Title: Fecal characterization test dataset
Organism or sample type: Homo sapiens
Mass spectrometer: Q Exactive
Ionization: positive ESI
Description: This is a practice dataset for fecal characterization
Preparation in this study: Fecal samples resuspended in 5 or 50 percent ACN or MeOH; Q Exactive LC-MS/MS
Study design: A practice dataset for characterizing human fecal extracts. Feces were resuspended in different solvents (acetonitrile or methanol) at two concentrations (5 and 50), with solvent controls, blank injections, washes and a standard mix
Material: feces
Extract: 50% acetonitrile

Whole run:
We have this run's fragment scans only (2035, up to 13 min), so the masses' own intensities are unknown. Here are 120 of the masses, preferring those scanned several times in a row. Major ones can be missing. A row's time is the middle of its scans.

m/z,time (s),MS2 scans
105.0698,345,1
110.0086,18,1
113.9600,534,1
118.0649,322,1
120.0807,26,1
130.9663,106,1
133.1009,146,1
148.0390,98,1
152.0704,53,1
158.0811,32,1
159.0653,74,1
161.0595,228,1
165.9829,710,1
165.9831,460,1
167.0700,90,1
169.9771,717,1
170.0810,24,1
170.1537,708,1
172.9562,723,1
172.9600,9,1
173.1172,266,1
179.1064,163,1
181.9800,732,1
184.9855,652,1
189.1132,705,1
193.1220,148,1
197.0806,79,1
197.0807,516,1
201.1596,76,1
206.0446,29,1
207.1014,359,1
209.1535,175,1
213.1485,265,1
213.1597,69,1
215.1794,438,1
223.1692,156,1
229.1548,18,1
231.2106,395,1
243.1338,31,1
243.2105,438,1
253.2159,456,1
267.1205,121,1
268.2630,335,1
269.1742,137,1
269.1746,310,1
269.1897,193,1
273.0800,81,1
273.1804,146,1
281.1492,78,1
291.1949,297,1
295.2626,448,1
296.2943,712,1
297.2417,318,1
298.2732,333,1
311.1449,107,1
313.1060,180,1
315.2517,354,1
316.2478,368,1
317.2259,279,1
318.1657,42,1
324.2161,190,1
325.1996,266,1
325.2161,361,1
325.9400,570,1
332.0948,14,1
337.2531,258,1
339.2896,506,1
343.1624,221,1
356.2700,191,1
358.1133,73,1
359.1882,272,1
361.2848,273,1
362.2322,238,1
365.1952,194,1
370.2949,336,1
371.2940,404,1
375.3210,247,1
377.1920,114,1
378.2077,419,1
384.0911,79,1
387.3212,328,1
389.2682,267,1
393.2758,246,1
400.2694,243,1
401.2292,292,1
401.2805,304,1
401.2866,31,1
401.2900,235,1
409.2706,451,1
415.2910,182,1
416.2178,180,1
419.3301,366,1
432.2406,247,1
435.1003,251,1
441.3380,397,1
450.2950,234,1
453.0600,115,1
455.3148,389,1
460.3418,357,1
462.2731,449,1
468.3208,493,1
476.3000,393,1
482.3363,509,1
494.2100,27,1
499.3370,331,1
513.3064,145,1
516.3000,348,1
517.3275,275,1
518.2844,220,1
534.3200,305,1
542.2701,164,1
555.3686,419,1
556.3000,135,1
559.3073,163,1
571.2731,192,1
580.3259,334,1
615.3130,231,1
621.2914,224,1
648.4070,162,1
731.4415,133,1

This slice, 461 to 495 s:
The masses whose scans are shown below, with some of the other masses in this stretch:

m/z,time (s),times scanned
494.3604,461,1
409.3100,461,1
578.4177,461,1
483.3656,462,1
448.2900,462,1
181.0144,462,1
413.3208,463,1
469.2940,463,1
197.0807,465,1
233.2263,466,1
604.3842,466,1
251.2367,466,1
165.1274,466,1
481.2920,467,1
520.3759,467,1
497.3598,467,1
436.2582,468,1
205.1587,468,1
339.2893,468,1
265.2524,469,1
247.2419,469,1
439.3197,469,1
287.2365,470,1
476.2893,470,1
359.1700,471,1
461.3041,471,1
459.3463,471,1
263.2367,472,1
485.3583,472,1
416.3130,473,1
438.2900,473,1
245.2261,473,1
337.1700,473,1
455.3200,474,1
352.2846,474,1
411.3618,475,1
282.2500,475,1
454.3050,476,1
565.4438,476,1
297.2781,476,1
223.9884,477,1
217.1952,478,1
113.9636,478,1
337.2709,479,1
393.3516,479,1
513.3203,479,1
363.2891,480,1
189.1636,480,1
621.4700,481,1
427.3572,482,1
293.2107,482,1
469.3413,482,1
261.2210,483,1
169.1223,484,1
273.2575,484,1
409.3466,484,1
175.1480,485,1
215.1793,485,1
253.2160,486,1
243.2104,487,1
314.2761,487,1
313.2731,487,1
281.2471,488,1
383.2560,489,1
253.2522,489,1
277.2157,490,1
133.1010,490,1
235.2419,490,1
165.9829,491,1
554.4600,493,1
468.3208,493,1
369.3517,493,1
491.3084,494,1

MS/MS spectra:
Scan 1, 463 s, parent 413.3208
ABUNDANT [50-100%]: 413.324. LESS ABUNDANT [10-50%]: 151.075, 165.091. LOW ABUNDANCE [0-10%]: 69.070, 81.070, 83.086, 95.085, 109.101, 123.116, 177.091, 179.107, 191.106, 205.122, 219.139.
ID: Fragments with one fitting formula: 123.116 C9H15+, 109.101 C8H13+, 95.085 C7H11+, 83.086 C6H11+, 81.070 C6H9+, 69.070 C5H9+. No confident formula. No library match.

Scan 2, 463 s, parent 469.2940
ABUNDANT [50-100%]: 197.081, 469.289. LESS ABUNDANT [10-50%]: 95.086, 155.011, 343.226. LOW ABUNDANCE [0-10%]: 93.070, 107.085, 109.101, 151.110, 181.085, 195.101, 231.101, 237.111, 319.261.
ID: Fragments with one fitting formula: 107.085 C8H11+, 95.086 C7H11+. No confident formula. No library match.

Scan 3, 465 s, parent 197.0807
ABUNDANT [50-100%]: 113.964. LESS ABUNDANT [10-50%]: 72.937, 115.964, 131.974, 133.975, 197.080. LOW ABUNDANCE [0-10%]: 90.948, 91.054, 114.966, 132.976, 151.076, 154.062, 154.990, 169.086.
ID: Best ion formula, uncertain: C10H13O4+. This scan alone may not settle the call. Some main peaks are unassigned, so the spectrum may be mixed.

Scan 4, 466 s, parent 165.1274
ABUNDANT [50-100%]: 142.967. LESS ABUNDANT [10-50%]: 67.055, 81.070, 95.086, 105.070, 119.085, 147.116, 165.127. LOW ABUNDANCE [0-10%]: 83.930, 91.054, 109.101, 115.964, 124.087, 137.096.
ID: Ion formula C11H17O+; adduct and structure open.

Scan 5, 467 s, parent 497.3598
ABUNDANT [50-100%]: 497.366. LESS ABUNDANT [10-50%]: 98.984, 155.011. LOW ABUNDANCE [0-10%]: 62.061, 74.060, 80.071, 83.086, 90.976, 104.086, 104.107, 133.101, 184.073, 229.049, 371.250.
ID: Fragments with one fitting formula: 133.101 C10H13+, 104.107 C5H14NO+, 83.086 C6H11+, 74.060 C3H8NO+, 62.061 C2H8NO+. No confident formula. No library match.

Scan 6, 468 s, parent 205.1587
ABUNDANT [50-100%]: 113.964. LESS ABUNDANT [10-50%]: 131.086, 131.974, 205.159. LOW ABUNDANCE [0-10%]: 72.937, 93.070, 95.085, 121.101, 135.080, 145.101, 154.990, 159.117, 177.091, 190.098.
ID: Ion formula C14H21O+; adduct and structure open. Some main peaks are unassigned, so the spectrum may be mixed.

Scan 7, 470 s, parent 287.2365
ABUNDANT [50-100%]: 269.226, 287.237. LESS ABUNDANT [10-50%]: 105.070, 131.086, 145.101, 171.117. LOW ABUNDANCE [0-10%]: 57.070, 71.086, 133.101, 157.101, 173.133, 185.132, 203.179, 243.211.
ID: Ion C20H31O+, likely [M+H-H2O]+ of C20H32O2; structure open. Estimated probability 0.86.
Peaks:
287.237 C20H31O+ precursor
269.226 C20H29+
243.211 C18H27+
203.179 C15H23+
185.132 C14H17+
173.133 C13H17+
171.117 C13H15+
157.101 C12H13+
145.101 C11H13+
133.101 C10H13+
131.086 C10H11+
105.070 C8H9+
71.086 C5H11+
57.070 C4H9+

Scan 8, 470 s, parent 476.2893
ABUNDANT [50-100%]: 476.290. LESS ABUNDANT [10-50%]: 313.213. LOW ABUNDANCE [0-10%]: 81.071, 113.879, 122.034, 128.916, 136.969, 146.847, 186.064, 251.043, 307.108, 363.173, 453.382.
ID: Fragments with one fitting formula: 122.034 C5H4N3O+, 81.071 C6H9+. No confident formula. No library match.

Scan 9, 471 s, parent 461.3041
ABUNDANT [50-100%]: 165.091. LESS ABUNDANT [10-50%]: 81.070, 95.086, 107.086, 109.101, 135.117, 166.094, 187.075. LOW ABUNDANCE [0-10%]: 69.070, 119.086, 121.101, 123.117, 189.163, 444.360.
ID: Ion C31H41O3+, likely [M+H]+ of C31H40O3; structure open. This scan alone may not settle the call. Estimated probability 0.72.
Ranked candidates for C31H40O3 [M+H]+:
CC(=CCCC(C)=CCC1=C(C)C(=O)c2ccccc2C1=O)CCC=C(C)CCC1OC1(C)C: 15%
omega-hydroxymenaquinone-4, CC(=CCCC(C)=CCCC(C)=CCCC(C)=CCC1=C(C)C(=O)c2ccccc2C1=O)CO: 8%
other: 77%
Peaks:
189.163 C14H21+
187.075 C12H11O2+
165.091 C10H13O2+
135.117 C10H15+
123.117 C9H15+
121.101 C9H13+
119.086 C9H11+
109.101 C8H13+
107.086 C8H11+
95.086 C7H11+
81.070 C6H9+
69.070 C5H9+

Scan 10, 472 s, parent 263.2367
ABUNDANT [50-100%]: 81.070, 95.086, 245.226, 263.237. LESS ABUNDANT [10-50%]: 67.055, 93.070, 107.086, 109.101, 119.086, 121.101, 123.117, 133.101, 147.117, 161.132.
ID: Ion formula C18H31O+; adduct and structure open. Estimated probability 1.00. Likely class: Fatty Acyls.
Peaks:
263.237 C18H31O+ precursor
245.226 C18H29+
161.132 C12H17+
147.117 C11H15+
133.101 C10H13+
123.117 C9H15+
121.101 C9H13+
119.086 C9H11+
109.101 C8H13+
107.086 C8H11+
95.086 C7H11+
93.070 C7H9+
81.070 C6H9+
67.055 C5H7+

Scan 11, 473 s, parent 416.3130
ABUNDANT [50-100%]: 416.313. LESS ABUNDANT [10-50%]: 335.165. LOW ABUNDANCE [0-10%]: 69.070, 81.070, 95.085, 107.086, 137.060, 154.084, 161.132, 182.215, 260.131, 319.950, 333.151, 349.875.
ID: Ion formula C24H43NNaO3+; adduct and structure open. Another ion of the same compound would help confirm this.

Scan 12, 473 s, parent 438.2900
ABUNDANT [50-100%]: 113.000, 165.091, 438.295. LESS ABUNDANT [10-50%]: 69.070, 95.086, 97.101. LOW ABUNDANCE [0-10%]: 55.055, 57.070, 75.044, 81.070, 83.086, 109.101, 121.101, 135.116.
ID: Fragments with one fitting formula: 135.116 C10H15+, 121.101 C9H13+, 109.101 C8H13+, 97.101 C7H13+, 95.086 C7H11+, 83.086 C6H11+, 81.070 C6H9+, 75.044 C3H7O2+, 69.070 C5H9+, 57.070 C4H9+, 55.055 C4H7+. No confident formula. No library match.

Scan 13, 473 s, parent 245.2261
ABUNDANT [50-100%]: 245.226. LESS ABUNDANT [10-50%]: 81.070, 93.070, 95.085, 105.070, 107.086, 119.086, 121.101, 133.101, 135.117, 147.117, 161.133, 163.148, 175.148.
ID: Ion formula C18H29+; adduct and structure open. Estimated probability 1.00.
Peaks:
245.226 C18H29+ precursor
175.148 C13H19+
163.148 C12H19+
161.133 C12H17+
147.117 C11H15+
135.117 C10H15+
133.101 C10H13+
121.101 C9H13+
119.086 C9H11+
107.086 C8H11+
105.070 C8H9+
95.085 C7H11+
93.070 C7H9+
81.070 C6H9+

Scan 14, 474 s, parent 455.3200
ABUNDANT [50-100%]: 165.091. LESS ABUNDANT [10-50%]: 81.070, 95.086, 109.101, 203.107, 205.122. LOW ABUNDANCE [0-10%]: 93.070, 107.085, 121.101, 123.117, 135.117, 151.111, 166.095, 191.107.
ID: Best ion formula, uncertain: C22H47O9+. The call may need more than this one scan. Estimated probability 0.70.
Peaks:
205.122 C13H17O2+
203.107 C13H15O2+
191.107 C12H15O2+
165.091 C10H13O2+
151.111 C10H15O+
135.117 C10H15+
123.117 C9H15+
121.101 C9H13+
109.101 C8H13+
107.085 C8H11+
95.086 C7H11+
93.070 C7H9+
81.070 C6H9+

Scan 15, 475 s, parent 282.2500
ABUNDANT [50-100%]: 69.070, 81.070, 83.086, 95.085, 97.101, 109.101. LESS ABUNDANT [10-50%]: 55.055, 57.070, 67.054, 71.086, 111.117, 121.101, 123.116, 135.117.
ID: Fragments with one fitting formula: 81.070 C6H9+, 71.086 C5H11+, 69.070 C5H9+, 67.054 C5H7+, 57.070 C4H9+, 55.055 C4H7+. No confident formula. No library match.

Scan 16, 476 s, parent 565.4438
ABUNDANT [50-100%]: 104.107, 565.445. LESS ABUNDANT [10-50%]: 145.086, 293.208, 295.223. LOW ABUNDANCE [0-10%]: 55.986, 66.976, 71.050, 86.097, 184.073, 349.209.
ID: Fragments with one fitting formula: 145.086 C7H13O3+, 104.107 C5H14NO+, 86.097 C5H12N+, 71.050 C4H7O+. No confident formula. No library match.

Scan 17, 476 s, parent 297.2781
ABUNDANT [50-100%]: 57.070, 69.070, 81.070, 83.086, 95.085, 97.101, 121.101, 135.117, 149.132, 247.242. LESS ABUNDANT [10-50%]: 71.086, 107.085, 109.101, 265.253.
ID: Tentatively the lipid FA 18:1 methyl ester (C19H36O2, [M+H]+). Estimated probability 0.65.
Peaks:
265.253 C18H33O+
247.242 C18H31+
149.132 C11H17+
135.117 C10H15+
121.101 C9H13+
109.101 C8H13+
107.085 C8H11+
97.101 C7H13+
95.085 C7H11+
83.086 C6H11+
81.070 C6H9+
71.086 C5H11+
69.070 C5H9+
57.070 C4H9+

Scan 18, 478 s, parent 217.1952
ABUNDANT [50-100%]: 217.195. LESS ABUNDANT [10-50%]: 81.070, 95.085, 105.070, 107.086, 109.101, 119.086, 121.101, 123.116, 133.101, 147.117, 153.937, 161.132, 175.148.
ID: Ion formula C16H25+; adduct and structure open. Estimated probability 1.00.
Peaks:
217.195 C16H25+ precursor
175.148 C13H19+
161.132 C12H17+
147.117 C11H15+
133.101 C10H13+
123.116 C9H15+
121.101 C9H13+
119.086 C9H11+
109.101 C8H13+
107.086 C8H11+
105.070 C8H9+
95.085 C7H11+
81.070 C6H9+

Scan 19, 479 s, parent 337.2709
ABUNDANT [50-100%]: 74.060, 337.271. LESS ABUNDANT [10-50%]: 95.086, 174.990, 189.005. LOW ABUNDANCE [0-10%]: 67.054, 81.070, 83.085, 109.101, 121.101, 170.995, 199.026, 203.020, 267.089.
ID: Fragments with one fitting formula: 121.101 C9H13+, 109.101 C8H13+, 95.086 C7H11+, 83.085 C6H11+, 81.070 C6H9+, 74.060 C3H8NO+, 67.054 C5H7+. No confident formula. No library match.

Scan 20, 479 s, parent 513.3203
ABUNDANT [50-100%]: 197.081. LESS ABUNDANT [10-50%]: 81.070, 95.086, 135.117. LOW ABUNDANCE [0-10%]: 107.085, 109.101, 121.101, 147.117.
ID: Fragments with one fitting formula: 135.117 C10H15+, 121.101 C9H13+, 107.085 C8H11+, 95.086 C7H11+, 81.070 C6H9+. No confident formula. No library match.

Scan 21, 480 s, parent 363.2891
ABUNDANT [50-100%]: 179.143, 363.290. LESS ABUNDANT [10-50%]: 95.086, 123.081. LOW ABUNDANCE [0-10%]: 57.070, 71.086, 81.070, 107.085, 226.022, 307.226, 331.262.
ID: [M+H]+ of C23H38O3; a weak lead is methyl 11-(3,4-dimethyl-5-pentylfuran-2-yl)undec-10-enoate, CCCCCc1oc(C=CCCCCCCCCC(=O)OC)c(C)c1C or something close to it. Estimated probability 0.56. Likely class: Fatty Acyls.
Peaks:
363.290 C23H39O3+ precursor
307.226 C19H31O3+
179.143 C12H19O+
123.081 C8H11O+
107.085 C8H11+
95.086 C7H11+
81.070 C6H9+
71.086 C5H11+
57.070 C4H9+

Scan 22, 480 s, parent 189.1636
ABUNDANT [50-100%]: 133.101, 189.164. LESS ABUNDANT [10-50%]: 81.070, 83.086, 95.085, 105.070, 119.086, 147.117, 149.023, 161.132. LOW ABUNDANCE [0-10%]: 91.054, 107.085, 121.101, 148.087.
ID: Ion formula C14H21+; adduct and structure open. May be an in-source fragment. Estimated probability 1.00.
Peaks:
189.164 C14H21+ precursor
161.132 C12H17+
147.117 C11H15+
133.101 C10H13+
121.101 C9H13+
119.086 C9H11+
107.085 C8H11+
105.070 C8H9+
95.085 C7H11+
91.054 C7H7+
83.086 C6H11+
81.070 C6H9+

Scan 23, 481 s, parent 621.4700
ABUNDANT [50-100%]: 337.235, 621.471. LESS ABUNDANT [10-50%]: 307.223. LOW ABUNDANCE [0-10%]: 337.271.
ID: Best ion formula, uncertain: C35H66NaO7+.
Peaks:
621.471 C35H66NaO7+ precursor
337.271 C19H38NaO3+
337.235 C18H34NaO4+
307.223 C17H32NaO3+

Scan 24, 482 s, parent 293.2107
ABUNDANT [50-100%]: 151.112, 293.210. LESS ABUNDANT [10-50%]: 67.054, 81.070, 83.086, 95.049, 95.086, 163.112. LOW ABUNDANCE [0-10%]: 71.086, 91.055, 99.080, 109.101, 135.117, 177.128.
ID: Ion formula C18H29O3+; adduct and structure open. Estimated probability 1.00.
Peaks:
293.210 C18H29O3+ precursor
177.128 C12H17O+
163.112 C11H15O+
151.112 C10H15O+
135.117 C10H15+
109.101 C8H13+
99.080 C6H11O+
95.086 C7H11+
95.049 C6H7O+
91.055 C7H7+
83.086 C6H11+
81.070 C6H9+
71.086 C5H11+
67.054 C5H7+

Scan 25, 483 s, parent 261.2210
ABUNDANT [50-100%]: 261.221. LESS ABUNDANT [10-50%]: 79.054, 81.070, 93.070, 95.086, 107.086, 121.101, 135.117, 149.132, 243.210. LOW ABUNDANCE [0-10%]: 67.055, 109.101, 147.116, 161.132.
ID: Ion formula C18H29O+; adduct and structure open. Estimated probability 1.00.
Peaks:
261.221 C18H29O+ precursor
243.210 C18H27+
161.132 C12H17+
149.132 C11H17+
147.116 C11H15+
135.117 C10H15+
121.101 C9H13+
109.101 C8H13+
107.086 C8H11+
95.086 C7H11+
93.070 C7H9+
81.070 C6H9+
79.054 C6H7+
67.055 C5H7+

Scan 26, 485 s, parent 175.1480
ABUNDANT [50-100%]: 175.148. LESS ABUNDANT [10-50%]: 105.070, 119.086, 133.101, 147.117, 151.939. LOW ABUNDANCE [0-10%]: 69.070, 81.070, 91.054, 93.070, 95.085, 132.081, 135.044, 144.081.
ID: Ion formula C13H19+; adduct and structure open. Estimated probability 1.00.
Peaks:
175.148 C13H19+ precursor
147.117 C11H15+
133.101 C10H13+
119.086 C9H11+
105.070 C8H9+
95.085 C7H11+
93.070 C7H9+
91.054 C7H7+
81.070 C6H9+
69.070 C5H9+

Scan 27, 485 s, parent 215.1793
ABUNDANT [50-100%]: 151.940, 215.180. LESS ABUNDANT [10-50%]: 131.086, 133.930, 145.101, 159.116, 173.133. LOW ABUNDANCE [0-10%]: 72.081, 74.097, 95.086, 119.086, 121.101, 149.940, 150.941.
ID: Ion formula C16H23+; adduct and structure open. Estimated probability 1.00.
Peaks:
215.180 C16H23+ precursor
173.133 C13H17+
159.116 C12H15+
145.101 C11H13+
131.086 C10H11+
121.101 C9H13+
119.086 C9H11+
95.086 C7H11+

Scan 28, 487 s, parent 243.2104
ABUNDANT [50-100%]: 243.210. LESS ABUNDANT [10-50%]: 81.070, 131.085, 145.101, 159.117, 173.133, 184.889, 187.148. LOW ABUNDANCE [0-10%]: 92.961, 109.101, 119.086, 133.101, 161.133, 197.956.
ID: Best ion formula, uncertain: C18H27+. This scan alone may not settle the call. Estimated probability 0.84.
Peaks:
243.210 C18H27+ precursor
187.148 C14H19+
173.133 C13H17+
161.133 C12H17+
159.117 C12H15+
145.101 C11H13+
133.101 C10H13+
131.085 C10H11+
119.086 C9H11+
109.101 C8H13+
81.070 C6H9+

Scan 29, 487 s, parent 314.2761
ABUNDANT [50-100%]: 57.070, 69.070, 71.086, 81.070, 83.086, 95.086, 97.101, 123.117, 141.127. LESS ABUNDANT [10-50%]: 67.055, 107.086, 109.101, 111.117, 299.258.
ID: Ion C19H37O3+, likely [M+H]+ of C19H36O3; structure open. Estimated probability 0.89. Likely class: Fatty Acyls. The selected precursor is its M+1 isotope peak.

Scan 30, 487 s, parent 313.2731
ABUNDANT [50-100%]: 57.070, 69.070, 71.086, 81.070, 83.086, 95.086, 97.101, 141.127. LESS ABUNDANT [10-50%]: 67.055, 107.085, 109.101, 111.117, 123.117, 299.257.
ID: Ion formula C19H37O3+; adduct and structure open. Estimated probability 1.00. Likely class: Fatty Acyls.
Peaks:
299.257 C18H35O3+
141.127 C9H17O+
123.117 C9H15+
111.117 C8H15+
109.101 C8H13+
107.085 C8H11+
97.101 C7H13+
95.086 C7H11+
83.086 C6H11+
81.070 C6H9+
71.086 C5H11+
69.070 C5H9+
67.055 C5H7+
57.070 C4H9+

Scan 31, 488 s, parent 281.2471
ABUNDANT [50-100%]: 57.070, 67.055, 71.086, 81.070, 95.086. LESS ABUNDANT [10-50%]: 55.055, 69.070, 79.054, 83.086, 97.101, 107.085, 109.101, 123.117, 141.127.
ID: Ion formula C18H33O2+; adduct and structure open. Estimated probability 1.00.
Peaks:
141.127 C9H17O+
123.117 C9H15+
109.101 C8H13+
107.085 C8H11+
97.101 C7H13+
95.086 C7H11+
83.086 C6H11+
81.070 C6H9+
79.054 C6H7+
71.086 C5H11+
69.070 C5H9+
67.055 C5H7+
57.070 C4H9+
55.055 C4H7+

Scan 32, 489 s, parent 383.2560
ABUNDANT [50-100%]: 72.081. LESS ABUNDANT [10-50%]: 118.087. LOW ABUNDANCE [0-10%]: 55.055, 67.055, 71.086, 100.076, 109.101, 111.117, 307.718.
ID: Fragments with one fitting formula: 118.087 C5H12NO2+, 109.101 C8H13+, 100.076 C5H10NO+, 72.081 C4H10N+, 67.055 C5H7+. No confident formula. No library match.

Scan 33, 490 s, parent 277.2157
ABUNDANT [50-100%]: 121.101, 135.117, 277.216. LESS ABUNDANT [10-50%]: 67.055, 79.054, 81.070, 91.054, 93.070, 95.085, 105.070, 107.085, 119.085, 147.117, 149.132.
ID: Ion formula C18H29O2+; adduct and structure open. Estimated probability 1.00.
Peaks:
277.216 C18H29O2+ precursor
149.132 C11H17+
147.117 C11H15+
135.117 C10H15+
121.101 C9H13+
119.085 C9H11+
107.085 C8H11+
105.070 C8H9+
95.085 C7H11+
93.070 C7H9+
91.054 C7H7+
81.070 C6H9+
79.054 C6H7+
67.055 C5H7+

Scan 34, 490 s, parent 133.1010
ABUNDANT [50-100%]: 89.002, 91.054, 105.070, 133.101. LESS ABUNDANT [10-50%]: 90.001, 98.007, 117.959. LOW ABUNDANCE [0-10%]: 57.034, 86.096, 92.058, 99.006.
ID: Ion formula C10H13+; adduct and structure open. Estimated probability 1.00.
Peaks:
133.101 C10H13+ precursor
105.070 C8H9+
91.054 C7H7+

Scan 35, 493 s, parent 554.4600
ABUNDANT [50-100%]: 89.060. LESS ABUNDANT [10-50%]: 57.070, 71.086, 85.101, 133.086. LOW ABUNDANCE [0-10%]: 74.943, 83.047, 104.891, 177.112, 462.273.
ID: [M+NH4]+ of C29H60O8; a weak lead is CCCCCCCCCCCCCCCOCCOCCOCCOCCOCCOCCOCCO or something close to it. Estimated probability 0.62. Likely class: Organooxygen compounds.
Peaks:
85.101 C6H13+
71.086 C5H11+
57.070 C4H9+

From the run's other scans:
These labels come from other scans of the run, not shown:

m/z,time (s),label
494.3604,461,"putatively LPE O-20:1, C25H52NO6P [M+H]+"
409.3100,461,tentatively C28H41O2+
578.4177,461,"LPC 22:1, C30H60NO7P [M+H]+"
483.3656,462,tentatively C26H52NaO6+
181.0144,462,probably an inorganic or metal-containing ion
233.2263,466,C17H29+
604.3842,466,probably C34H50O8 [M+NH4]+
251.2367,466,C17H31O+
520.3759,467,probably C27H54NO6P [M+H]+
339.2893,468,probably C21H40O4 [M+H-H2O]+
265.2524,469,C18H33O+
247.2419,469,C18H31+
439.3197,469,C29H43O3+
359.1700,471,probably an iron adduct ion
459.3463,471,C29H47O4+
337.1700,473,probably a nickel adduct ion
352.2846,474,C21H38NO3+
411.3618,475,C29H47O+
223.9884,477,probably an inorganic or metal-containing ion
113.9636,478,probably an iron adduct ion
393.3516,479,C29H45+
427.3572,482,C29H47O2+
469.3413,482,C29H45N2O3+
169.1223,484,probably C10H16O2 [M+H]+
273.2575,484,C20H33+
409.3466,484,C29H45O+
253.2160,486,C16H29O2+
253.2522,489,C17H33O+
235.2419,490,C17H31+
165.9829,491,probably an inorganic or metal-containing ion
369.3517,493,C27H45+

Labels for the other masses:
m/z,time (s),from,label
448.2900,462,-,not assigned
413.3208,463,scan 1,not assigned
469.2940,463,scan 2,not assigned
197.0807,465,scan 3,tentatively C10H13O4+ (the spectrum may be mixed)
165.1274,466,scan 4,probably C11H17O+
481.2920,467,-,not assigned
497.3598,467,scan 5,not assigned
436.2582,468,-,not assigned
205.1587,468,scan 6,probably C14H21O+ (the spectrum may be mixed)
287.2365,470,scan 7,probably C20H32O2 [M+H-H2O]+
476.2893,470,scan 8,not assigned
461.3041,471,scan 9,probably C31H40O3 [M+H]+
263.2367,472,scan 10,C18H31O+
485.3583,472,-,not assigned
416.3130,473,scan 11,probably C24H43NNaO3+
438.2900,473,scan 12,not assigned
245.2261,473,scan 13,C18H29+
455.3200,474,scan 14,tentatively C22H47O9+
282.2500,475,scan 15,not assigned
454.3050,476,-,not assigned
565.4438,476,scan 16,not assigned
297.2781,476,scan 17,"tentatively FA 18:1 methyl ester, C19H36O2 [M+H]+"
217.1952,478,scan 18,C16H25+
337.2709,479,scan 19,not assigned
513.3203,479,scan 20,not assigned
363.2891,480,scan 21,"tentatively methyl 11-(3,4-dimethyl-5-pentylfuran-2-yl)undec-10-enoate or an isomer, C23H38O3 [M+H]+"
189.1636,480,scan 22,C14H21+
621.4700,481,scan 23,tentatively C35H66NaO7+
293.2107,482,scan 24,C18H29O3+
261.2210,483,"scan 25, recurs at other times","C18H29O+ (perhaps background, or a peak's tail)"
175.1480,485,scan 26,C13H19+
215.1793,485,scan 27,C16H23+
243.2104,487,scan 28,tentatively C18H27+
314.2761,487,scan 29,perhaps an isotope peak of C19H37O3+
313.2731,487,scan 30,C19H37O3+
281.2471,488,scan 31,C18H33O2+
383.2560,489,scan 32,not assigned
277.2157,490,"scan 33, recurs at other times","C18H29O2+ (perhaps background, or a peak's tail)"
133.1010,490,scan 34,C10H13+
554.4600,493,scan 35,"tentatively CCCCCCCCCCCCCCCOCCOCCOCCOCCOCCOCCOCCO or an isomer, C29H60O8 [M+NH4]+, usually a lab contaminant"
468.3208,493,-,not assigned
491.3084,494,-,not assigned